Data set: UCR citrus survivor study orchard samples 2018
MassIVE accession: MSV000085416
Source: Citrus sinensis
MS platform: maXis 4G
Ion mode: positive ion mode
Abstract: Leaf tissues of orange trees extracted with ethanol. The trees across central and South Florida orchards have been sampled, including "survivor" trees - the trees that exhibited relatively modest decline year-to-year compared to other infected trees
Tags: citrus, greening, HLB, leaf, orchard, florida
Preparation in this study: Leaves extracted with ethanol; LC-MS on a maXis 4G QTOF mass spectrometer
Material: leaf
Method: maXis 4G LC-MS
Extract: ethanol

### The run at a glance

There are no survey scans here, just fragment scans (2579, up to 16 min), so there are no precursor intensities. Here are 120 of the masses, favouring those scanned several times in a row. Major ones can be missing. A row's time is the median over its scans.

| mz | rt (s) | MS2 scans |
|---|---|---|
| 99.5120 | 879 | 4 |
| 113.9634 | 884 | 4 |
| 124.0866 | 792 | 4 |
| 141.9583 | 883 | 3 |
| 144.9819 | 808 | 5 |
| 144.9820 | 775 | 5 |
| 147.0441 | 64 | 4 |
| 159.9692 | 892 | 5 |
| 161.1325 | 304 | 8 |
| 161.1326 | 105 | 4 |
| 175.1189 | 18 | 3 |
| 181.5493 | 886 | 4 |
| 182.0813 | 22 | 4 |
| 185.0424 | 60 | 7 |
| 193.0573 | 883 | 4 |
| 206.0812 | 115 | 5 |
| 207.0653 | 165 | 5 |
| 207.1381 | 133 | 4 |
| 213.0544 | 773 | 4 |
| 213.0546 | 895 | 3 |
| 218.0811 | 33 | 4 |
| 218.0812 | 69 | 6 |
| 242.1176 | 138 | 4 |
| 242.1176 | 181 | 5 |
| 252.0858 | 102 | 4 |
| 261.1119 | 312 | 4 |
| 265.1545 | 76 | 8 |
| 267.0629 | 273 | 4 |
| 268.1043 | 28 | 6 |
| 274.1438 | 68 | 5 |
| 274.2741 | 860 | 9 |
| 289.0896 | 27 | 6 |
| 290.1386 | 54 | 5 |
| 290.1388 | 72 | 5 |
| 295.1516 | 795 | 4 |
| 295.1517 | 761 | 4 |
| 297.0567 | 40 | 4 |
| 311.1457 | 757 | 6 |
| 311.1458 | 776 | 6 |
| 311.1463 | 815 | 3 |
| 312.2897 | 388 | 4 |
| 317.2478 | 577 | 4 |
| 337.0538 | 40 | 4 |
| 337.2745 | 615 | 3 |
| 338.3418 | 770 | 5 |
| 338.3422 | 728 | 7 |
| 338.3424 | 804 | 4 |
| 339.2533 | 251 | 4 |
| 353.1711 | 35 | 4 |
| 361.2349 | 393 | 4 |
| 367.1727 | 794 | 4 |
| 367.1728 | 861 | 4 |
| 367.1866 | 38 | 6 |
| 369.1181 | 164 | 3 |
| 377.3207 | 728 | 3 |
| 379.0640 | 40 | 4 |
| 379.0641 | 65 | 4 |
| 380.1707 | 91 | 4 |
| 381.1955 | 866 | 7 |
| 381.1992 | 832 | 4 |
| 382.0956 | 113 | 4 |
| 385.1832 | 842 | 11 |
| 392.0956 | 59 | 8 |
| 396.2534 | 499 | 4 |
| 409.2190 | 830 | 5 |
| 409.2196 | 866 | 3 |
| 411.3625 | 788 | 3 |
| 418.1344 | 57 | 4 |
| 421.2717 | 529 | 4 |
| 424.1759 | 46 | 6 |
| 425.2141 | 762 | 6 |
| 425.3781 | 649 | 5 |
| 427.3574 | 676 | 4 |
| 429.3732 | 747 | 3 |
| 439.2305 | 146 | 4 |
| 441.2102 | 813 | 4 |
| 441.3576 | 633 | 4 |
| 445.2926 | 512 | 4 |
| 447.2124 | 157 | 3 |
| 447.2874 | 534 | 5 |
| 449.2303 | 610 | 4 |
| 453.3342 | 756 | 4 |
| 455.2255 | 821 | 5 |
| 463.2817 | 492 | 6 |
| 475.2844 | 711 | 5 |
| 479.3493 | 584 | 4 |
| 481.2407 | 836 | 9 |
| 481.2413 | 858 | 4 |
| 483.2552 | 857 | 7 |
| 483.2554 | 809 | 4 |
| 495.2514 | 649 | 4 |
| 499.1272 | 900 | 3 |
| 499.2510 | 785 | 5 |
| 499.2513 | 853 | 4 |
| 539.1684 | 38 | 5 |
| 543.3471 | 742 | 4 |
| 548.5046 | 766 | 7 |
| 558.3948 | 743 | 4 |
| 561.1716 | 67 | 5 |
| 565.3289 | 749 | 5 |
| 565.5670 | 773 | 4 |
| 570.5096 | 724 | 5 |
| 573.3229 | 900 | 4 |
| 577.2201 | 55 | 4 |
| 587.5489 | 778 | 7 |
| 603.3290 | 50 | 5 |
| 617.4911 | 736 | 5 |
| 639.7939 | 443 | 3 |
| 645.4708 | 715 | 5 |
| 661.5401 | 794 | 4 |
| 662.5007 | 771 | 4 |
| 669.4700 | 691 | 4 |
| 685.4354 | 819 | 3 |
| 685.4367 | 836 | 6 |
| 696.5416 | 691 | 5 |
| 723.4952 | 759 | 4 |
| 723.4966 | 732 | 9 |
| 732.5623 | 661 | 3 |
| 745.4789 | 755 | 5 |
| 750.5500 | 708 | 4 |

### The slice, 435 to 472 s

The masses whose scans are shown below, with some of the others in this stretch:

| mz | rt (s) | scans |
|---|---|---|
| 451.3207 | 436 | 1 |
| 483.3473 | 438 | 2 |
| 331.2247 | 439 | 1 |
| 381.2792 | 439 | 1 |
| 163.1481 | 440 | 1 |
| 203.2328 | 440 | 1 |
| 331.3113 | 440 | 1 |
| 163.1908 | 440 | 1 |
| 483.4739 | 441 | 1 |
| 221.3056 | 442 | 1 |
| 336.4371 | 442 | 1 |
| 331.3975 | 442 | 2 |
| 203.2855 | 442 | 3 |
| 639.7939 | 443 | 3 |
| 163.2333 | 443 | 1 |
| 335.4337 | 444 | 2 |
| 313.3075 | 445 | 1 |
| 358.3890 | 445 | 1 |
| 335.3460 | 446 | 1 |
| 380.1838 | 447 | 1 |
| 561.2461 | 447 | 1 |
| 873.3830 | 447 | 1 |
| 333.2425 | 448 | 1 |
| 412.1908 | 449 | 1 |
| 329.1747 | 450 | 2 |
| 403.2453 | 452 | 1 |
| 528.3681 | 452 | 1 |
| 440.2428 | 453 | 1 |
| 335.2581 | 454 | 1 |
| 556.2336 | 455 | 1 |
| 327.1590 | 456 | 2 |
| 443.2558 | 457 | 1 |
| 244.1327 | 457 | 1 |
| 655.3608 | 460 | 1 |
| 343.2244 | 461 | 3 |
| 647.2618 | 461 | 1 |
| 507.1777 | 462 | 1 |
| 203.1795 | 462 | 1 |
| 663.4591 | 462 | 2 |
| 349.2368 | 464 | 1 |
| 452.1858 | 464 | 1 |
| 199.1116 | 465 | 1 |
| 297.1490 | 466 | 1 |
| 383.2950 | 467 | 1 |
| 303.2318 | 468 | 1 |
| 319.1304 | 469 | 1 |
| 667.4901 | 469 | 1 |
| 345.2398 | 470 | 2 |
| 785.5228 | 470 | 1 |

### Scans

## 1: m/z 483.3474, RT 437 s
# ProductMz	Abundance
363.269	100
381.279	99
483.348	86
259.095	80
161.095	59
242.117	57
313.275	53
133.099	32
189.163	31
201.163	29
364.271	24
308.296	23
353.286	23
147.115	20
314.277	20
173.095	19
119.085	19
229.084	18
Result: Composition C31H47O4+; not identified further. Estimated probability 0.99.
Peak assignments:
  483.348: C31H47O4+ (precursor)
  381.279: C26H37O2+
  363.269: C26H35O+
  259.095: C15H15O4+
  201.163: C15H21+
  189.163: C14H21+
  161.095: C11H13O+
  119.085: C9H11+

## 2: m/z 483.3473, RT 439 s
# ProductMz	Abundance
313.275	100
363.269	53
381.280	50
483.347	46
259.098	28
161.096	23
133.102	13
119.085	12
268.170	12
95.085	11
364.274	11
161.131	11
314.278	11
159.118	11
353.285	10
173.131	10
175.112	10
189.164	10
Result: Composition C31H47O4+; not identified further. Estimated probability 0.98.
Peak assignments:
  483.347: C31H47O4+ (precursor)
  381.280: C26H37O2+
  363.269: C26H35O+
  353.285: C25H37O+
  313.275: C19H37O3+
  189.164: C14H21+
  175.112: C12H15O+
  161.096: C11H13O+
  159.118: C12H15+
  133.102: C10H13+
  119.085: C9H11+
  95.085: C7H11+

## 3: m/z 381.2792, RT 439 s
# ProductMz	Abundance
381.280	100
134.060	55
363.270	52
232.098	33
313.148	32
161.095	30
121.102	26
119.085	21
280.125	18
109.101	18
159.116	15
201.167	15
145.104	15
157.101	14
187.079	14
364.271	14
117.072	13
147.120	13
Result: Best ion formula, uncertain: C26H37O2+. Possibly formed in the source.

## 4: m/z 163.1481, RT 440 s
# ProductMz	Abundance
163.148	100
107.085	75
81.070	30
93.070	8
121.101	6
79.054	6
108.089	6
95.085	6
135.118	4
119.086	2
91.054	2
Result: Composition C12H19+; not identified further. Estimated probability 1.00.
Peak assignments:
  163.148: C12H19+ (precursor)
  135.118: C10H15+ (C2H4 lost)
  121.101: C9H13+ (C3H6 lost)
  107.085: C8H11+ (C4H8 lost)
  95.085: C7H11+ (C5H8 lost)
  93.070: C7H9+ (C5H10 lost)
  81.070: C6H9+ (C6H10 lost)
  79.054: C6H7+ (C6H12 lost)

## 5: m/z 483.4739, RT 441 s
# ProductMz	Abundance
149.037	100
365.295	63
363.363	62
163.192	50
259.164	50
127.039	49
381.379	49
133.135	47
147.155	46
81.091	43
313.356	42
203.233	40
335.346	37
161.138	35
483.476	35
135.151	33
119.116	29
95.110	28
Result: Low-mass fragments fit 127.039 C6H7O3+.

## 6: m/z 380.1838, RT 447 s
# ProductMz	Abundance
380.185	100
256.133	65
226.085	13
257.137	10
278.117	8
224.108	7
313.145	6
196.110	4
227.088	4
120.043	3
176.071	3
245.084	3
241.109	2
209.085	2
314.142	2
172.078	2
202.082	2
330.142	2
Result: Ion C21H27NNaO4+, likely [M+Na]+ of C21H27NO4; structure open. Estimated probability 0.92. Class: Quinolines and derivatives.
Peak assignments:
  380.185: C21H27NNaO4+ (precursor)
  278.117: C18H16NO2+
  256.133: C16H18NO2+
  226.085: C14H12NO2+
  196.110: C12H15NNa+
  176.071: C10H10NO2+
  120.043: C5H7NNaO+

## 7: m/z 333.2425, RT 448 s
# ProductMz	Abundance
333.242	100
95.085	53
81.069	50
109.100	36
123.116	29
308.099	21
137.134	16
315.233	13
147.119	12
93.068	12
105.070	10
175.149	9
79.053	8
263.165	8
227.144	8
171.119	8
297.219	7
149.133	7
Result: Ion C21H33O3+, likely [M+H]+ of C21H32O3; structure open. Estimated probability 0.71.
Peak assignments:
  333.242: C21H33O3+ (precursor)
  315.233: C21H31O2+ (H2O lost)
  263.165: C16H23O3+ (C5H10 lost)
  175.149: C13H19+
  149.133: C11H17+
  123.116: C9H15+
  109.100: C8H13+
  105.070: C8H9+
  95.085: C7H11+
  81.069: C6H9+
  79.053: C6H7+

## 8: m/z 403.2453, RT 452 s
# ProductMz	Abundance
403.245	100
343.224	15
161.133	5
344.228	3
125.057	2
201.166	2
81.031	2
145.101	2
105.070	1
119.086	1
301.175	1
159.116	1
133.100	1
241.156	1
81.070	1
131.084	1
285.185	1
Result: Ion C22H36NaO5+, likely [M+Na]+ of C22H36O5; structure open. Estimated probability 0.99. Class: Prenol lipids.
Peak assignments:
  403.245: C22H36NaO5+ (precursor)
  343.224: C20H32NaO3+ (C2H4O2 lost)
  285.185: C19H25O2+
  241.156: C15H22NaO+
  161.133: C12H17+
  145.101: C11H13+
  133.100: C10H13+
  125.057: C5H10NaO2+
  119.086: C9H11+
  105.070: C8H9+
  81.070: C6H9+
  81.031: C3H6NaO+

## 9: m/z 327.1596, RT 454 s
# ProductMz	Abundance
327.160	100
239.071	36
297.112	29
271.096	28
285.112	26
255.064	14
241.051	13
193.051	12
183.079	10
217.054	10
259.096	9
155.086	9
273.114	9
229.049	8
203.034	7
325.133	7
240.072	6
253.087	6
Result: Ion C20H23O4+, likely [M+H]+ of C20H22O4; structure open. Estimated probability 0.96.
Peak assignments:
  327.160: C20H23O4+ (precursor)
  297.112: C18H17O4+ (C2H6 lost)
  285.112: C17H17O4+ (C3H6 lost)
  271.096: C16H15O4+ (C4H8 lost)
  259.096: C15H15O4+ (C5H8 lost)
  255.064: C15H11O4+ (C5H12 lost)
  253.087: C16H13O3+ (C4H10O lost)
  239.071: C15H11O3+ (C5H12O lost)
  229.049: C13H9O4+ (C7H14 lost)
  203.034: C11H7O4+
  155.086: C12H11+
Candidates for C20H22O4 [M+H]+, with the chance of each:
  Dentatin, C=CC(C)(C)c1c2c(c(OC)c3ccc(=O)oc13)C=CC(C)(C)O2 (0.29)
  C=CC(C)(C)c1c(OC)c2c(c3ccc(=O)oc13)OC(C)(C)C=C2 (0.17)
  not listed (0.54)

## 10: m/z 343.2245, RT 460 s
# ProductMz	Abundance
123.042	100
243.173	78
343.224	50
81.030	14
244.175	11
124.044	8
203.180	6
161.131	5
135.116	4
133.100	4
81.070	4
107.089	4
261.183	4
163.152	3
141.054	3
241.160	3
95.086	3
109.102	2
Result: Ion C20H32NaO3+, likely [M+Na]+ of C20H32O3; structure open. Estimated probability 0.96. Class: Prenol lipids.
Peak assignments:
  343.224: C20H32NaO3+ (precursor)
  243.173: C15H24NaO+
  203.180: C15H23+
  135.116: C10H15+
  123.042: C5H8NaO2+
  81.070: C6H9+

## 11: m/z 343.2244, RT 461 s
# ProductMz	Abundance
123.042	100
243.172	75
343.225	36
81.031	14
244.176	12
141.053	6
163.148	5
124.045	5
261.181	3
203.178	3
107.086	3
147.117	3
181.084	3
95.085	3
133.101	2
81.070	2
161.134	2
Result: Ion C20H32NaO3+, likely [M+Na]+ of C20H32O3; structure open. Estimated probability 0.97. Class: Prenol lipids.
Peak assignments:
  343.225: C20H32NaO3+ (precursor)
  243.172: C15H24NaO+
  163.148: C12H19+
  141.053: C5H10NaO3+
  123.042: C5H8NaO2+
  81.031: C3H6NaO+

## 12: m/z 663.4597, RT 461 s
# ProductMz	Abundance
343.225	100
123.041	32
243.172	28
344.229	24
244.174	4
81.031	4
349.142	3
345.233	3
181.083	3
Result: Comes out with scan 10, and the two masses fit one molecule, C20H32O3, as [M+Na]+ there and [2M+Na]+ here. That would make the ion C40H64NaO6+.
Peak assignments:
  243.172: C15H24NaO+
  123.041: C5H8NaO2+
  81.031: C3H6NaO+

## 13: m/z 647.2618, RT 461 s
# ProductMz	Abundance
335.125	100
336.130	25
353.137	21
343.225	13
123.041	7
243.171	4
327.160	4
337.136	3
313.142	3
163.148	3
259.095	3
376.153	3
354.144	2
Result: Composition C38H40NaO8+; not identified further. Estimated probability 0.97. Class: Coumarins and derivatives.
Peak assignments:
  335.125: C19H20NaO4+
  243.171: C15H24NaO+
  123.041: C5H8NaO2+

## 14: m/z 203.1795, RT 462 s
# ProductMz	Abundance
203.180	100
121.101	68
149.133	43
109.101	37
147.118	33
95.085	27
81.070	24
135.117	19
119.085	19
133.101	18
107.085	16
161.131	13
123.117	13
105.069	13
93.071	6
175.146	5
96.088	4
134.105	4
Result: Composition C15H23+; not identified further. Estimated probability 1.00.
Peak assignments:
  203.180: C15H23+ (precursor)
  149.133: C11H17+ (C4H6 lost)
  147.118: C11H15+ (C4H8 lost)
  135.117: C10H15+ (C5H8 lost)
  133.101: C10H13+ (C5H10 lost)
  123.117: C9H15+ (C6H8 lost)
  121.101: C9H13+ (C6H10 lost)
  119.085: C9H11+ (C6H12 lost)
  109.101: C8H13+ (C7H10 lost)
  107.085: C8H11+ (C7H12 lost)
  95.085: C7H11+
  93.071: C7H9+
  81.070: C6H9+

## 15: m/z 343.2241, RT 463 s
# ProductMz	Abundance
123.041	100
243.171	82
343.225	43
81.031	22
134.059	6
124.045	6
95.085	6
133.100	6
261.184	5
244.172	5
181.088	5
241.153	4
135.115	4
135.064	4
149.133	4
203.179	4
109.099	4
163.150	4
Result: Ion C20H32NaO3+, likely [M+Na]+ of C20H32O3; structure open. Estimated probability 0.95. Class: Prenol lipids.
Peak assignments:
  343.225: C20H32NaO3+ (precursor)
  261.184: C17H25O2+ (C3H7NaO lost)
  243.171: C15H24NaO+
  123.041: C5H8NaO2+
  95.085: C7H11+
  81.031: C3H6NaO+

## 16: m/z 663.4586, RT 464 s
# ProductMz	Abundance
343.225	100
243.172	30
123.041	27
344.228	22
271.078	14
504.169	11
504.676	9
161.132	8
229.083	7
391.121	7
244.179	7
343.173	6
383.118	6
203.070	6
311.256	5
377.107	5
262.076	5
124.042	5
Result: Elutes with scan 10, and the two masses fit one molecule, C20H32O3, as [M+Na]+ there and [2M+Na]+ here. That would make the ion C40H64NaO6+.
Peak assignments:
  243.172: C15H24NaO+
  229.083: C12H14NaO3+
  203.070: C12H11O3+
  161.132: C12H17+
  123.041: C5H8NaO2+

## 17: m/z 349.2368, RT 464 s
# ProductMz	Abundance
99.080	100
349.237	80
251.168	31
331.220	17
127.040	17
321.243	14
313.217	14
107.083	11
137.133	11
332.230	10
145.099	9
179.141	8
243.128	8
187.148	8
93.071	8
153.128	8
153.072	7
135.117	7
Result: Composition C21H33O4+; not identified further. Estimated probability 0.99.
Peak assignments:
  349.237: C21H33O4+ (precursor)
  321.243: C20H33O3+ (CO lost)
  313.217: C21H29O2+ (2 H2O lost)
  187.148: C14H19+
  153.128: C10H17O+
  137.133: C10H17+
  135.117: C10H15+
  127.040: C6H7O3+
  99.080: C6H11O+
  93.071: C7H9+
Candidates, with the chance of each:
  Alfadolone, CC12CC(=O)C3C(CCC4CC(O)CCC43C)C1CCC2C(=O)CO as [M+H]+ (0.34)
  CC(=O)C1(O)CCC2C3CCC4CC(O)CCC4(C)C3C(=O)CC21C as [M+H]+ (0.20)
  CC12CCC(O)CC1CCC1C2C(O)CC2(C)C1CCC2(O)C(=O)CO as [M+H-H2O]+ (0.10)
  not listed (0.36)

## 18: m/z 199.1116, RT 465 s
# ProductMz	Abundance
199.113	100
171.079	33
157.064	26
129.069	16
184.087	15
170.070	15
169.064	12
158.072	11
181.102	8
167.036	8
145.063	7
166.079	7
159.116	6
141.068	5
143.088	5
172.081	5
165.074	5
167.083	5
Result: Best ion formula, uncertain: C14H15O+. The call may need more than this one scan.

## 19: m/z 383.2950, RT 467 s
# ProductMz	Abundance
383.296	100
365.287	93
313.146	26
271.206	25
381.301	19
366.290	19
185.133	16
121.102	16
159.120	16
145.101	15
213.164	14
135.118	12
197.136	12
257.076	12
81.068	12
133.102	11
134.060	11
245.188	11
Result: Best ion formula, uncertain: C26H39O2+.

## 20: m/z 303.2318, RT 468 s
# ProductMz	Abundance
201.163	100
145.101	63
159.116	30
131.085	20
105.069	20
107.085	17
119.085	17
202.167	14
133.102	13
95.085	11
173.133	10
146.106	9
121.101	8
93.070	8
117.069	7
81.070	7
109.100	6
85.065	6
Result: Composition C20H31O2+; not identified further. Estimated probability 1.00. Class: Prenol lipids.
Peak assignments:
  201.163: C15H21+
  173.133: C13H17+
  159.116: C12H15+
  145.101: C11H13+
  133.102: C10H13+
  131.085: C10H11+
  121.101: C9H13+
  119.085: C9H11+
  117.069: C9H9+
  107.085: C8H11+
  105.069: C8H9+
  95.085: C7H11+
  93.070: C7H9+
  85.065: C5H9O+
  81.070: C6H9+

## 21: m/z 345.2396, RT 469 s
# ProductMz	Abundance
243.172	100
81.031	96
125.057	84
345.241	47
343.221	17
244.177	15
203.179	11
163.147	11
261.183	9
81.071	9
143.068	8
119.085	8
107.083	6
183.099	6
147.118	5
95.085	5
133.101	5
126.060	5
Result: Ion C20H34NaO3+, likely [M+Na]+ of C20H34O3; structure open. Estimated probability 0.85.
Peak assignments:
  345.241: C20H34NaO3+ (precursor)
  261.183: C15H26NaO2+ (C5H8O lost)
  243.172: C15H24NaO+
  203.179: C15H23+
  183.099: C8H16NaO3+
  147.118: C11H15+
  143.068: C5H12NaO3+
  133.101: C10H13+
  125.057: C5H10NaO2+
  119.085: C9H11+
  95.085: C7H11+
  81.031: C3H6NaO+
Candidates for C20H34O3 [M+Na]+, with the chance of each:
  CC(C)CC(=O)OC1CC2(C)OC(C)(C)C1CC1C(C)CCC12 (0.11)
  CC1=CCC2(C)CCC(O)(C(C)C)C2C(OC(=O)CC(C)C)C1 (0.05)
  CCC(C)C(=O)OC(C)(C)C12CC3CC(C1)C(C(C)(C)O)(C3)C2 (0.04)
  not listed (0.80)

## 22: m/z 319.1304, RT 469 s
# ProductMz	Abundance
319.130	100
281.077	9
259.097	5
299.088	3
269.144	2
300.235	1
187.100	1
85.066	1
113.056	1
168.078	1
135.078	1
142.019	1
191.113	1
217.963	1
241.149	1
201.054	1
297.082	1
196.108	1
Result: Best ion formula, uncertain: C19H20NaO3+. Another ion of the same compound would help confirm this.

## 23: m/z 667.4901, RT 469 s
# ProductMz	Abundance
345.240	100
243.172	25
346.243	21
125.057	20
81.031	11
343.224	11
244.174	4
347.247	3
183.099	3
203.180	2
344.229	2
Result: Best ion formula, uncertain: C40H68NaO6+. Estimated probability 0.57.
Peak assignments:
  345.240: C20H34NaO3+
  343.224: C20H32NaO3+
  243.172: C15H24NaO+
  125.057: C5H10NaO2+
  81.031: C3H6NaO+

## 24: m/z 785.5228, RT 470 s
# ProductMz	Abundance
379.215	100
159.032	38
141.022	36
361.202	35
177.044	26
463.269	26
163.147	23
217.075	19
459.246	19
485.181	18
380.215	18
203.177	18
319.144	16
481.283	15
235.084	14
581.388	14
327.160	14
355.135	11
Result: Unknown.

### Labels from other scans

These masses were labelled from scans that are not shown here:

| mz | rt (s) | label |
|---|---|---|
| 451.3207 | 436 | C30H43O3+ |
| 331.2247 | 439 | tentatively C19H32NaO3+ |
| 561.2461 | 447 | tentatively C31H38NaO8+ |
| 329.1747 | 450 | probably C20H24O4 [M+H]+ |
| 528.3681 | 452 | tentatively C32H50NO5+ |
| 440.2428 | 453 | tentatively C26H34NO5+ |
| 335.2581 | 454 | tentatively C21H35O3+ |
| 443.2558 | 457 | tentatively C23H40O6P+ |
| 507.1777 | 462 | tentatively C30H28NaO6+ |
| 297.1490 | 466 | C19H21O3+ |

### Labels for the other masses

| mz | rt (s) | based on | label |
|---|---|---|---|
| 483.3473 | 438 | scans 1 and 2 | C31H47O4+ |
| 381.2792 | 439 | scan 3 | tentatively C26H37O2+ |
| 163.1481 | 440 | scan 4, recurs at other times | C12H19+ (perhaps background, or a peak's tail) |
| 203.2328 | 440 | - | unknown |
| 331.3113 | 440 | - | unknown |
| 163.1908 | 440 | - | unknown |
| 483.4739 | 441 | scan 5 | unknown |
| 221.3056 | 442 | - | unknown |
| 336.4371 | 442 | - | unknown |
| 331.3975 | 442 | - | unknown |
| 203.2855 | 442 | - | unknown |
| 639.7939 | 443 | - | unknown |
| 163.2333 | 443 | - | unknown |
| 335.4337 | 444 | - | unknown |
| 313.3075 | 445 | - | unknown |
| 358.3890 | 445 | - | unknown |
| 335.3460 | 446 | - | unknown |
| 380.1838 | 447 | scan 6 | probably C21H27NO4 [M+Na]+ |
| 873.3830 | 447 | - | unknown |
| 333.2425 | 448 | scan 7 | probably C21H32O3 [M+H]+ |
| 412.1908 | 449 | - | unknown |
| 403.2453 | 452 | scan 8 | probably C22H36O5 [M+Na]+ |
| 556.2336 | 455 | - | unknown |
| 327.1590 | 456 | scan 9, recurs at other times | probably C20H22O4 [M+H]+ (perhaps background, or a peak's tail) |
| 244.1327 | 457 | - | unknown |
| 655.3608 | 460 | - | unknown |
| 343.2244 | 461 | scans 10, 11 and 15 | probably C20H32O3 [M+Na]+ |
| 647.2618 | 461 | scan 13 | C38H40NaO8+ |
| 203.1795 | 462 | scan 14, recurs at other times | C15H23+ (perhaps background, or a peak's tail) |
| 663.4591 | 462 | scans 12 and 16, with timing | probably [2M+Na]+ of the molecule that gives 343.2244 (C20H32O3) |
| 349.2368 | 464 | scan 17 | C21H33O4+ |
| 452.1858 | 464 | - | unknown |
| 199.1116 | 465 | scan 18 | tentatively C14H15O+ |
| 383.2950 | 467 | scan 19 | tentatively C26H39O2+ |
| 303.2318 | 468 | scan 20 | C20H31O2+ |
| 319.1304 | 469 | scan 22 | tentatively C19H20NaO3+ |
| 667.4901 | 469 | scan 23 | tentatively C40H68NaO6+ |
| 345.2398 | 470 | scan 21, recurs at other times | probably C20H34O3 [M+Na]+ (perhaps background, or a peak's tail) |
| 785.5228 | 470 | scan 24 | unknown |

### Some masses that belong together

- At 461 s, 2 masses probably come from one molecule, C20H32O3: 343.2244 [M+Na]+ and 663.4591 [2M+Na]+.